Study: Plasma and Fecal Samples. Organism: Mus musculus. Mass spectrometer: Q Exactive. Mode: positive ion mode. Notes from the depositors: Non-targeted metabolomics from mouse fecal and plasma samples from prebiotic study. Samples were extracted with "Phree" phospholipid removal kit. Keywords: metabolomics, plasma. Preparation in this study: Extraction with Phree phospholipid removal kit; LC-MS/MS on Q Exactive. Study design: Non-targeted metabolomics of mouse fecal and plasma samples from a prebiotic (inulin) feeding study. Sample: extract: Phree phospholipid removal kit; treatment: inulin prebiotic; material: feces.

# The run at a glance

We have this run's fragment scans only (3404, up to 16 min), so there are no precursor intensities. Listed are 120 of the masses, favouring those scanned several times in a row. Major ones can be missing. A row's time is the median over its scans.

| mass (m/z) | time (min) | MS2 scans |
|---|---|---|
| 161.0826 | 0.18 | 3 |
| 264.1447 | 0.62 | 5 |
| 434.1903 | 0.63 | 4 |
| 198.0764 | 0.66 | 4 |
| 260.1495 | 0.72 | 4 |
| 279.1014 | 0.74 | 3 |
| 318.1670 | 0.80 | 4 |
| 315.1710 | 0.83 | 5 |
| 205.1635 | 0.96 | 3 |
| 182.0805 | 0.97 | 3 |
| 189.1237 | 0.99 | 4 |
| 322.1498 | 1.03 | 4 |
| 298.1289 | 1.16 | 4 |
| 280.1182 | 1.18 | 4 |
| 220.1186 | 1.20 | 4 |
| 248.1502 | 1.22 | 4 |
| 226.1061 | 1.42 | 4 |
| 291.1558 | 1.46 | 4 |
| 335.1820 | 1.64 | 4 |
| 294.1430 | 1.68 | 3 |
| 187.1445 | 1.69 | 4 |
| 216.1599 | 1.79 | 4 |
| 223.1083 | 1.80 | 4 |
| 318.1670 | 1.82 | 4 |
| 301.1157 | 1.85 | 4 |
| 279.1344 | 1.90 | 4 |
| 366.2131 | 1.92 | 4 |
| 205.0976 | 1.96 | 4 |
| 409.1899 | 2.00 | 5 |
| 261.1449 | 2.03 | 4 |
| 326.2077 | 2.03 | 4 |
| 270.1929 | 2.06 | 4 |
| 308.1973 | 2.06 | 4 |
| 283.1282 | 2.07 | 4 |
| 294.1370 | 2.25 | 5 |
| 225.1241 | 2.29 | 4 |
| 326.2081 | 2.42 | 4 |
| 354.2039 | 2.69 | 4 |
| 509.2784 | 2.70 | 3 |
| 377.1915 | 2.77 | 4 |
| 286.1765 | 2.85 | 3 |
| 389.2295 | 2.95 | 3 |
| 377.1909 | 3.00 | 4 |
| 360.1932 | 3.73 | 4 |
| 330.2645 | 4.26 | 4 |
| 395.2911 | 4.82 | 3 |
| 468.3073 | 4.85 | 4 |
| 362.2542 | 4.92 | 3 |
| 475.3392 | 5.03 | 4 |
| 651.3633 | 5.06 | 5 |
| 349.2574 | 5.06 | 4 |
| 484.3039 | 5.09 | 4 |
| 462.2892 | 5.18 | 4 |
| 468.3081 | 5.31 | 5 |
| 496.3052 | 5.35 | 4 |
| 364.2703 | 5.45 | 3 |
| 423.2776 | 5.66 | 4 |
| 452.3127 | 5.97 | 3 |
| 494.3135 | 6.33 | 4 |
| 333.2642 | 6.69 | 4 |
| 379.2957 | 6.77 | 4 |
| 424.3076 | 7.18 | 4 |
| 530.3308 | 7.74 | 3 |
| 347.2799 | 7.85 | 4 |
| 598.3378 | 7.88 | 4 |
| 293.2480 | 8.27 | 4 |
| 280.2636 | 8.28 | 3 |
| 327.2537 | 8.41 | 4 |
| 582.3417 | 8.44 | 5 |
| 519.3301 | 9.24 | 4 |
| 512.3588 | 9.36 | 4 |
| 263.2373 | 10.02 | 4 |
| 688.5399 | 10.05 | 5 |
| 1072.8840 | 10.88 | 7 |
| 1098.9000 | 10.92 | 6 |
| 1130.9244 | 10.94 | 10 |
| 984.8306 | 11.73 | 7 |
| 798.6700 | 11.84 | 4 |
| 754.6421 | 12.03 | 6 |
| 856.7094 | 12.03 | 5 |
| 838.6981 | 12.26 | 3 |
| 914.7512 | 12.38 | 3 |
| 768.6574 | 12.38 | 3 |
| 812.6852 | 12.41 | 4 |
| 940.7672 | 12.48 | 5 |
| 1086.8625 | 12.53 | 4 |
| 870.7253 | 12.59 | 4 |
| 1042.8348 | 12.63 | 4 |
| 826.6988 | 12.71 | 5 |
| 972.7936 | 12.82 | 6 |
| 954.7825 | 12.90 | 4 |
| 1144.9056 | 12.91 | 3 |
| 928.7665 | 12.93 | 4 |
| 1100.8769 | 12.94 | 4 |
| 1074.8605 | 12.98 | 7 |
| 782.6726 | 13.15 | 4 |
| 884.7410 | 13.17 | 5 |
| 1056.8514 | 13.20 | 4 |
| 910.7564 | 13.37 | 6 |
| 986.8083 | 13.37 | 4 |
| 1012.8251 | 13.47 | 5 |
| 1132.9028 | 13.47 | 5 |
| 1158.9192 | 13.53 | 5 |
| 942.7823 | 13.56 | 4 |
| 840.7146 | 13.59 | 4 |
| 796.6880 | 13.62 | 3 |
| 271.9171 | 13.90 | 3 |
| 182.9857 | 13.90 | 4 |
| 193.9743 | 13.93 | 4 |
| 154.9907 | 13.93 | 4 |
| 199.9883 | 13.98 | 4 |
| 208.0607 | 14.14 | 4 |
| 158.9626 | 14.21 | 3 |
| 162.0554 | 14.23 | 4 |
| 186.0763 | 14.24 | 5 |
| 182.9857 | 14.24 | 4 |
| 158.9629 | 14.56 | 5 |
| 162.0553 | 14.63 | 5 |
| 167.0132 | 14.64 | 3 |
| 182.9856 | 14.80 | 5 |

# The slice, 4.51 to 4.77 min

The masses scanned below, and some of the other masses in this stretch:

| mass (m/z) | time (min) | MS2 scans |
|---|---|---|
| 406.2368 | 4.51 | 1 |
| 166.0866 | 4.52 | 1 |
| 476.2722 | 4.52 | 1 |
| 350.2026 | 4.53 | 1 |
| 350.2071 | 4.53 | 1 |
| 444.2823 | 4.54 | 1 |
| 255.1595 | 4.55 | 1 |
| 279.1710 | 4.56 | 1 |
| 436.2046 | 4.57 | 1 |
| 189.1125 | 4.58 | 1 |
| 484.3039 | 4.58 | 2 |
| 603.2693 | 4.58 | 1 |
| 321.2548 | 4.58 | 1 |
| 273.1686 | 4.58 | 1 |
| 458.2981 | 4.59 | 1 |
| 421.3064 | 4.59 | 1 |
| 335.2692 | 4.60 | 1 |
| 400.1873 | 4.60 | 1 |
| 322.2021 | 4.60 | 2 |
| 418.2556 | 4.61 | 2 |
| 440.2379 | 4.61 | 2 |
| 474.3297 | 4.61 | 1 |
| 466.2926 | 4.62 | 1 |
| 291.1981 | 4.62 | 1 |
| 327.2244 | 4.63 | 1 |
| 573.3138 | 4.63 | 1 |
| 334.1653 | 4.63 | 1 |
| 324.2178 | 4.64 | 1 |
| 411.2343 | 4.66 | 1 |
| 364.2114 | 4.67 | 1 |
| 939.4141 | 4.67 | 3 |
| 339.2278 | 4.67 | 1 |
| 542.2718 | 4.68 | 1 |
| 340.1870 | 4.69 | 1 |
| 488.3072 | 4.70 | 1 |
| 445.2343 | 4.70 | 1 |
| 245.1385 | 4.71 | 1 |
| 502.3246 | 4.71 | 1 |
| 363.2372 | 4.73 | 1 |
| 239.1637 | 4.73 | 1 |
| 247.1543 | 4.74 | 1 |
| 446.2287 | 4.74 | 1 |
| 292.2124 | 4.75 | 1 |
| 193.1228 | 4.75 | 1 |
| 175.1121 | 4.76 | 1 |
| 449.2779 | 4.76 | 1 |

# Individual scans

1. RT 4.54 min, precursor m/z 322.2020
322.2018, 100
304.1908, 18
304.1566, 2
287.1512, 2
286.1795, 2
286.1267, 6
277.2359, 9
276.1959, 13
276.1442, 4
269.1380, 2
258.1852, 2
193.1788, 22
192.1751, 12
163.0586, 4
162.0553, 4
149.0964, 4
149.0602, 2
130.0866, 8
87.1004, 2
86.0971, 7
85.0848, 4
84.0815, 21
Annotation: Ion C18H28NO4+, likely [M+H]+ of C18H27NO4; structure open. Confidence 0.80.
Possible structures for C18H27NO4 [M+H]+ (probability):
16% CC(C)(C)c1ccc(CCCNC(CCC(=O)O)C(=O)O)cc1
84% not listed
Assigned peaks:
322.2018 precursor
304.1908 C18H26NO3+
286.1795 C18H24NO2+
276.1959 C17H26NO2+
258.1852 C17H24NO+
192.1751 C13H22N+
162.0553 C9H8NO2+
149.0964 C10H13O+
149.0602 C9H9O2+
130.0866 C6H12NO2+
86.0971 C5H12N+
84.0815 C5H10N+

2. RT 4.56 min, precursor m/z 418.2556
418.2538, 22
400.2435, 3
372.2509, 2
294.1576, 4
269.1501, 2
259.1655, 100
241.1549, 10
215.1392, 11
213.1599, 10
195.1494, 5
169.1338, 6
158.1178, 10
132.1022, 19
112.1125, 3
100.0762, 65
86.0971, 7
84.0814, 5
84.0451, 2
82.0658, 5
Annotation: Tentative composition C19H36N3O7+. Confidence 0.58.
Assigned peaks:
418.2538 precursor
259.1655 C12H23N2O4+
241.1549 C12H21N2O3+
215.1392 C10H19N2O3+
213.1599 C11H21N2O2+
195.1494 C11H19N2O+
169.1338 C9H17N2O+
158.1178 C8H16NO2+
132.1022 C6H14NO2+
100.0762 C5H10NO+
86.0971 C5H12N+
84.0814 C5H10N+
82.0658 C5H8N+

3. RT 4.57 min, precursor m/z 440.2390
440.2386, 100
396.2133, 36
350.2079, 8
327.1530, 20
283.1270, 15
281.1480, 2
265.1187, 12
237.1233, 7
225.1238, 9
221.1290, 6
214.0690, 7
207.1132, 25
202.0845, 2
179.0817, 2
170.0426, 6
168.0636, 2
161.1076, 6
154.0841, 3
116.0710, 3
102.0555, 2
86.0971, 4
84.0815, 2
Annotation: Low-mass fragments fit 161.1076 C10H13N2+, 116.0710 C5H10NO2+, 86.0971 C5H12N+, 84.0815 C5H10N+. No formula scored well. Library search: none.

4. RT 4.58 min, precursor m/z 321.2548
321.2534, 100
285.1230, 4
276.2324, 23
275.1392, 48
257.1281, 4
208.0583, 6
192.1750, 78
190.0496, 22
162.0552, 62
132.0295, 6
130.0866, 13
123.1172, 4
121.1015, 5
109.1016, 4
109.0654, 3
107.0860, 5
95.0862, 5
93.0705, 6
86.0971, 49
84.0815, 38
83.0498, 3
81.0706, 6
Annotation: Low-mass fragments fit 130.0866 C6H12NO2+, 123.1172 C9H15+, 121.1015 C9H13+, 109.1016 C8H13+, 107.0860 C8H11+, 95.0862 C7H11+, 93.0705 C7H9+, 86.0971 C5H12N+, 84.0815 C5H10N+, 81.0706 C6H9+. No formula scored well. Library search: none.

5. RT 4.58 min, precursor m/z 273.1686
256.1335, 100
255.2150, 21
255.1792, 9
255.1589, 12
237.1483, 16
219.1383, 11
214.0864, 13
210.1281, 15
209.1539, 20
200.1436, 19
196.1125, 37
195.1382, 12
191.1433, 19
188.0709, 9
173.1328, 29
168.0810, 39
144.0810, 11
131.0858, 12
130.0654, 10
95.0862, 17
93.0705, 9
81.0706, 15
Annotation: Ion formula C14H25O5+; adduct and structure open. Another ion of the same compound would help confirm this. Much of the strong signal is not assigned to this ion.

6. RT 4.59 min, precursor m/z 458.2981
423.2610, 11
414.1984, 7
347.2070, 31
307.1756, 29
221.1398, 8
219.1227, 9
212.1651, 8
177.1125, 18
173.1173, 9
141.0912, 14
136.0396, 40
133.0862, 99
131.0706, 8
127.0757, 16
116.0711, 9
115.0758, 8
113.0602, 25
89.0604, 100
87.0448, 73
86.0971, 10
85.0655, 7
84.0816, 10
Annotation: Losses from the precursor: H2O + NH3 to 423.2610. Low-mass fragments fit 133.0862 C6H13O3+, 131.0706 C6H11O3+, 127.0757 C7H11O2+, 116.0711 C5H10NO2+, 115.0758 C6H11O2+, 113.0602 C6H9O2+, 89.0604 C4H9O2+, 87.0448 C4H7O2+, 86.0971 C5H12N+, 85.0655 C5H9O+, 84.0816 C5H10N+. Formula candidates: C20H44NO10+, score 0.25. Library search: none.

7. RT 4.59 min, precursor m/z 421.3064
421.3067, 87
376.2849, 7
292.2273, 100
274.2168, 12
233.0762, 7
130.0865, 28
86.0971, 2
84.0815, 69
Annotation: Tentative composition C24H41N2O4+. Confidence 0.73.
Assigned peaks:
421.3067 precursor
376.2849 C23H38NO3+
292.2273 C18H30NO2+
274.2168 C18H28NO+
130.0865 C6H12NO2+
84.0815 C5H10N+

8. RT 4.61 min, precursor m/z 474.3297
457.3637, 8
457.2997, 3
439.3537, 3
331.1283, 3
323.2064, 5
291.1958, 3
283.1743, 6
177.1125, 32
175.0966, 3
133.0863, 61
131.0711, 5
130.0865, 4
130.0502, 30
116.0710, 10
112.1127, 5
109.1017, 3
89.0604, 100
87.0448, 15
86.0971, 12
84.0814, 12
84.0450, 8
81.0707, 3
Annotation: Tentative composition C21H48NO10+. This scan alone may not settle the call. Confidence 0.82.
Assigned peaks:
283.1743 C12H27O7+
177.1125 C8H17O4+
133.0863 C6H13O3+
131.0711 C6H11O3+
89.0604 C4H9O2+
87.0448 C4H7O2+

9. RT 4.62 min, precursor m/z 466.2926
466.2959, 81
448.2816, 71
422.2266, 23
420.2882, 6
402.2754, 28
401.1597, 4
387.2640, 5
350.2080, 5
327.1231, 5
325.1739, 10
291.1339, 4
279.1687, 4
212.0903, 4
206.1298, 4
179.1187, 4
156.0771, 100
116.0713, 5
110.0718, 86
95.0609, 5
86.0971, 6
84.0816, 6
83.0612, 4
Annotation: Losses from the precursor: H2O to 448.2816, CH2O2 + H2O to 402.2754. Formula candidates: C24H40N3O6+, score 0.68. The first would be C24H39N3O6 as [M+H]+. If C24H40N3O6+: fragment formulas: 448.2816 C24H38N3O5+, 420.2882 C23H38N3O4+, 402.2754 C23H36N3O3+, 387.2640 C23H35N2O3+, 350.2080 C18H28N3O4+, 206.1298 C11H16N3O+, 156.0771 C6H10N3O2+, 116.0713 C5H10NO2+, 110.0718 C5H8N3+, 95.0609 C5H7N2+, 86.0971 C5H12N+, 84.0816 C5H10N+, 83.0612 C4H7N2+. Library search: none.

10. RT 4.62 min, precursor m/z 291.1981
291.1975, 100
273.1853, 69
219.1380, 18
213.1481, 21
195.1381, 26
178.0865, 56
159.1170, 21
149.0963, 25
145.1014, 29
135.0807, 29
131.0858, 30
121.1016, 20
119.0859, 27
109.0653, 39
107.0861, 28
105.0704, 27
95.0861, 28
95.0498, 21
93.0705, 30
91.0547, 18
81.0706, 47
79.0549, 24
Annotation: Low-mass fragments fit 91.0547 C7H7+, 81.0706 C6H9+, 79.0549 C6H7+. No formula scored well. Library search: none.

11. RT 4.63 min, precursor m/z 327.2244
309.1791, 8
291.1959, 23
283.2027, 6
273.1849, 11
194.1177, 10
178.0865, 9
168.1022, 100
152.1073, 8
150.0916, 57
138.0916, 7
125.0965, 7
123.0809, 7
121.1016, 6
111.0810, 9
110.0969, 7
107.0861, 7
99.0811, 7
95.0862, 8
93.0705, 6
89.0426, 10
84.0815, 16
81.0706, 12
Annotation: Low-mass fragments fit 125.0965 C8H13O+, 123.0809 C8H11O+, 121.1016 C9H13+, 111.0810 C7H11O+, 110.0969 C7H12N+, 107.0861 C8H11+, 99.0811 C6H11O+, 95.0862 C7H11+, 93.0705 C7H9+, 84.0815 C5H10N+, 81.0706 C6H9+. No formula scored well. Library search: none.

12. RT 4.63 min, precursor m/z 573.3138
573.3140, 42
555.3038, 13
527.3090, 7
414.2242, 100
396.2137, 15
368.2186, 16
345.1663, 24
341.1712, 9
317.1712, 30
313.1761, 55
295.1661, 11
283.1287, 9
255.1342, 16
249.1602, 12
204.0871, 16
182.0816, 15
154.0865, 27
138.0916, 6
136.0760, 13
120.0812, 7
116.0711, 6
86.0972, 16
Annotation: Losses from the precursor: H2O to 555.3038. Low-mass fragments fit 136.0760 C8H10NO+, 120.0812 C8H10N+, 116.0711 C5H10NO2+, 86.0972 C5H12N+. Formula candidates: C26H45N4O10+, score 0.46. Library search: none.

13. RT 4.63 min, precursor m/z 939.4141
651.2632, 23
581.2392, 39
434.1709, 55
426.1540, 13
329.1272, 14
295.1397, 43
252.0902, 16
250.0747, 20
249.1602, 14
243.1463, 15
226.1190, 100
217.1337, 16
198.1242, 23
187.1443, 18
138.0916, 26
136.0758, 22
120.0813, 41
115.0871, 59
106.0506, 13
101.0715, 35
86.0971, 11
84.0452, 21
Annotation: Low-mass fragments fit 120.0813 C8H10N+, 115.0871 C5H11N2O+, 106.0506 C3H8NO3+, 101.0715 C4H9N2O+, 86.0971 C5H12N+, 84.0452 C4H6NO+. No formula scored well. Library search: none.

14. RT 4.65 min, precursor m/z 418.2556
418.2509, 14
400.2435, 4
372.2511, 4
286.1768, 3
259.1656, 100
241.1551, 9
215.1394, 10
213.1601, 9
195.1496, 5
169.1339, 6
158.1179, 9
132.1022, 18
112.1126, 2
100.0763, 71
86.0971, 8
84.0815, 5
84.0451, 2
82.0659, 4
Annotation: Tentative composition C19H36N3O7+. Confidence 0.58.
Assigned peaks:
418.2509 precursor
372.2511 C18H34N3O5+
259.1656 C12H23N2O4+
241.1551 C12H21N2O3+
215.1394 C10H19N2O3+
213.1601 C11H21N2O2+
195.1496 C11H19N2O+
169.1339 C9H17N2O+
158.1179 C8H16NO2+
132.1022 C6H14NO2+
100.0763 C5H10NO+
86.0971 C5H12N+
84.0815 C5H10N+
82.0659 C5H8N+

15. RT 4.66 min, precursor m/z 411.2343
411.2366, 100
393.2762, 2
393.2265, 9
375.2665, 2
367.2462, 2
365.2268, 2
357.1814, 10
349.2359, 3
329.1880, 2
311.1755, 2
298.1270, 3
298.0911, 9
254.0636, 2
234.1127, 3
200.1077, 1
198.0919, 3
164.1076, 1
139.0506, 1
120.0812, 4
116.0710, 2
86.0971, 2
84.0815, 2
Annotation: Losses from the precursor: CO2 to 367.2462. Low-mass fragments fit 164.1076 C10H14NO+, 139.0506 C6H7N2O2+, 120.0812 C8H10N+, 116.0710 C5H10NO2+, 86.0971 C5H12N+, 84.0815 C5H10N+. No formula scored well. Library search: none.

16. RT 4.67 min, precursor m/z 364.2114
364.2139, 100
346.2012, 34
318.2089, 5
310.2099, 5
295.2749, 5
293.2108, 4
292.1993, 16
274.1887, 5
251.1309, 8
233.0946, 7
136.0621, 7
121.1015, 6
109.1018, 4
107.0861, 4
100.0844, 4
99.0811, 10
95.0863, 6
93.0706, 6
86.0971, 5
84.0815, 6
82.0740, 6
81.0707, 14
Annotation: Losses from the precursor: H2O to 346.2012. Low-mass fragments fit 121.1015 C9H13+, 109.1018 C8H13+, 107.0861 C8H11+, 99.0811 C6H11O+, 95.0863 C7H11+, 93.0706 C7H9+, 86.0971 C5H12N+, 84.0815 C5H10N+, 81.0707 C6H9+. No formula scored well. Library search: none.

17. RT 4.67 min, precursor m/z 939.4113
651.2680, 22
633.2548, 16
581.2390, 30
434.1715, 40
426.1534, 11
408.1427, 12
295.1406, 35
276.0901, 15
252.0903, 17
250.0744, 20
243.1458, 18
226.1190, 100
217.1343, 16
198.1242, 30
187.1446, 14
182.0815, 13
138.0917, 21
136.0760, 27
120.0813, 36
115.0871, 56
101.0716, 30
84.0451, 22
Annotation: Low-mass fragments fit 138.0917 C8H12NO+, 136.0760 C8H10NO+, 120.0813 C8H10N+, 115.0871 C5H11N2O+, 101.0716 C4H9N2O+, 84.0451 C4H6NO+. No formula scored well. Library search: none.

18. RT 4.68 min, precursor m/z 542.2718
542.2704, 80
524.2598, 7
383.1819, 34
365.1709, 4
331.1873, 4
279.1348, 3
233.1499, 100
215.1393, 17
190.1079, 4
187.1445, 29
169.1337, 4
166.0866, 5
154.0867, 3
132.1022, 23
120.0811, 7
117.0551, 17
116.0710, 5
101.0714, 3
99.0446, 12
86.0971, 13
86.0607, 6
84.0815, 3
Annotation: Ion C25H40N3O10+, likely [M+H]+ of C25H39N3O10; structure open. Confidence 0.90.
Assigned peaks:
542.2704 precursor
524.2598 C25H38N3O9+
383.1819 C18H27N2O7+
365.1709 C18H25N2O6+
233.1499 C10H21N2O4+
215.1393 C10H19N2O3+
190.1079 C8H16NO4+
187.1445 C9H19N2O2+
169.1337 C9H17N2O+
166.0866 C9H12NO2+
132.1022 C6H14NO2+
120.0811 C8H10N+
117.0551 C5H9O3+
116.0710 C5H10NO2+
99.0446 C5H7O2+
86.0971 C5H12N+
86.0607 C4H8NO+

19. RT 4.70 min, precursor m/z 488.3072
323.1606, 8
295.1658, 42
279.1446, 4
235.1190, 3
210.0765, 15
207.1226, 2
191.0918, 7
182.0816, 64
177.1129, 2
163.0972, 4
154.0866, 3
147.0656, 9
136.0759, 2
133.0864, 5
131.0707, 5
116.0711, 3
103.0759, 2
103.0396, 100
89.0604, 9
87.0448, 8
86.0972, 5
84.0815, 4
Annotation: Low-mass fragments fit 133.0864 C6H13O3+, 131.0707 C6H11O3+, 103.0396 C4H7O3+, 89.0604 C4H9O2+, 87.0448 C4H7O2+. No formula scored well. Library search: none.

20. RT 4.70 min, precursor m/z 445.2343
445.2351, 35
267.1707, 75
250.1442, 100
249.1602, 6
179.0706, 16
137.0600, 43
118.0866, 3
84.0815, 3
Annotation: [M+H]+ of C24H32N2O6; best candidate, uncertain: JBIR-94, COc1cc(CCC(=O)NCCCCNC(=O)CCc2ccc(O)c(OC)c2)ccc1O. Confidence 0.67. Class: Phenols.
Possible structures for C24H32N2O6 [M+H]+ (probability):
67% JBIR-94, COc1cc(CCC(=O)NCCCCNC(=O)CCc2ccc(O)c(OC)c2)ccc1O
33% not listed
Assigned peaks:
445.2351 precursor
267.1707 C14H23N2O3+
250.1442 C14H20NO3+
249.1602 C14H21N2O2+
179.0706 C10H11O3+
137.0600 C8H9O2+

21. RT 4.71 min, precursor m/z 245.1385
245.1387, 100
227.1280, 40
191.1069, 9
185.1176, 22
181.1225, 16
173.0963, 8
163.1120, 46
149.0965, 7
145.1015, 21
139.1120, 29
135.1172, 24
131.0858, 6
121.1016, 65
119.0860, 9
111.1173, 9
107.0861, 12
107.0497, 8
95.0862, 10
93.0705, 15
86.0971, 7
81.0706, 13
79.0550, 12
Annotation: Losses from the precursor: H2O to 227.1280, 3 H2O to 191.1069, C2H4O2 to 185.1176, CH2O2 + H2O to 181.1225. Low-mass fragments fit 135.1172 C10H15+, 121.1016 C9H13+, 111.1173 C8H15+, 107.0861 C8H11+, 95.0862 C7H11+, 93.0705 C7H9+, 86.0971 C5H12N+, 81.0706 C6H9+, 79.0550 C6H7+. No formula scored well. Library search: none.

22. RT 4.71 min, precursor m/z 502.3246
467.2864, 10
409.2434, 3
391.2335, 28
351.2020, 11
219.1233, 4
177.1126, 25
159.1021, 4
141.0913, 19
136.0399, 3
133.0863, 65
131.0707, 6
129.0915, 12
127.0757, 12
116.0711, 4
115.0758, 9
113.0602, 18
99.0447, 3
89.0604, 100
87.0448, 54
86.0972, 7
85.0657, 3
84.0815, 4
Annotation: Low-mass fragments fit 133.0863 C6H13O3+, 131.0707 C6H11O3+, 129.0915 C7H13O2+, 127.0757 C7H11O2+, 115.0758 C6H11O2+, 113.0602 C6H9O2+, 89.0604 C4H9O2+, 87.0448 C4H7O2+, 86.0972 C5H12N+. No formula scored well. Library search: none.

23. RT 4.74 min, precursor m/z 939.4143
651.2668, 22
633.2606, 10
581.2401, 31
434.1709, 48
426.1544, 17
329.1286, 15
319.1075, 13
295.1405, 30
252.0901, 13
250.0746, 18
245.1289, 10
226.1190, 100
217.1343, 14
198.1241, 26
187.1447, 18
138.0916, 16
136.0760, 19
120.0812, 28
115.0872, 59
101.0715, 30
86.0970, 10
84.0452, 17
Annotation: Low-mass fragments fit 138.0916 C8H12NO+, 120.0812 C8H10N+, 115.0872 C5H11N2O+, 101.0715 C4H9N2O+, 86.0970 C5H12N+, 84.0452 C4H6NO+. No formula scored well. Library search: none.

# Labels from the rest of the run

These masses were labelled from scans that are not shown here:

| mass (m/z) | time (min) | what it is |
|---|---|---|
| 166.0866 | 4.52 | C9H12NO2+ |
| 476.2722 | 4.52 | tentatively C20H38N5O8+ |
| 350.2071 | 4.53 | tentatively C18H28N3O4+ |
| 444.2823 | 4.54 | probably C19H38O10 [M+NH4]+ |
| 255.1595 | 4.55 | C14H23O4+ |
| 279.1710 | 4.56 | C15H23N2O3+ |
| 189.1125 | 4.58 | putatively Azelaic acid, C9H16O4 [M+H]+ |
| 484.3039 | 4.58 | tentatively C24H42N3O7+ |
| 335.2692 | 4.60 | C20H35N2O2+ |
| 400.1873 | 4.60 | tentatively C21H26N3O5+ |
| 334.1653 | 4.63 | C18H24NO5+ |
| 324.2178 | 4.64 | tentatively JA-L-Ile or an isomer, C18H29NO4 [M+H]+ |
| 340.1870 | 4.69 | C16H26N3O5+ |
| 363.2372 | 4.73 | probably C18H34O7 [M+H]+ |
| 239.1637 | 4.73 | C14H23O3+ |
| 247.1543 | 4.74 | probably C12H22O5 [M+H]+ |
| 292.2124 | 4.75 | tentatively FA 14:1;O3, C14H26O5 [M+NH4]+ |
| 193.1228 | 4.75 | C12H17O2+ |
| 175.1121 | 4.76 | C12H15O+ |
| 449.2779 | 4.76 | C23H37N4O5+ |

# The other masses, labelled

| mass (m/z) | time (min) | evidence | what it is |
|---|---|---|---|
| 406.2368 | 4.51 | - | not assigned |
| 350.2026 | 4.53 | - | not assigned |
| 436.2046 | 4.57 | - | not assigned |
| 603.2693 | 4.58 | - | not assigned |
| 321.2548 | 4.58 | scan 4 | not assigned |
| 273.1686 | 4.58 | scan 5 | probably C14H25O5+ (the spectrum may be mixed) |
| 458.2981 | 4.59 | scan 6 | not assigned |
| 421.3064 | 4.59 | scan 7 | tentatively C24H41N2O4+ |
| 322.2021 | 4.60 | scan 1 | probably C18H27NO4 [M+H]+ |
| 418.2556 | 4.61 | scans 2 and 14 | tentatively C19H36N3O7+ |
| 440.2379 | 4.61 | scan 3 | not assigned |
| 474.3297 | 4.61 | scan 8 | tentatively C21H48NO10+ |
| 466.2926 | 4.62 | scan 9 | not assigned |
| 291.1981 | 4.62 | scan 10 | not assigned |
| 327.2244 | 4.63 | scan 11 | not assigned |
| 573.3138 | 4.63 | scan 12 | not assigned |
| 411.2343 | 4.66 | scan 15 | not assigned |
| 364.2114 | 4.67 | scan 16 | not assigned |
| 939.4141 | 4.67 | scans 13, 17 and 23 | not assigned |
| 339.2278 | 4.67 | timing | probably [M+NH4]+ of the molecule that gives 322.2021 (C18H27NO4) |
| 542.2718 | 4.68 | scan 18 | probably C25H39N3O10 [M+H]+ |
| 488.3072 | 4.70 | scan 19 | not assigned |
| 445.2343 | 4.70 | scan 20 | tentatively JBIR-94, C24H32N2O6 [M+H]+ |
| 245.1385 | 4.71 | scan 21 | not assigned |
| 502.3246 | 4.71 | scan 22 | not assigned |
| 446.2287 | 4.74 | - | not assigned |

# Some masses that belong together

- At 4.60 min, 2 masses probably come from one molecule, C18H27NO4: 322.2021 [M+H]+ and 339.2278 [M+NH4]+.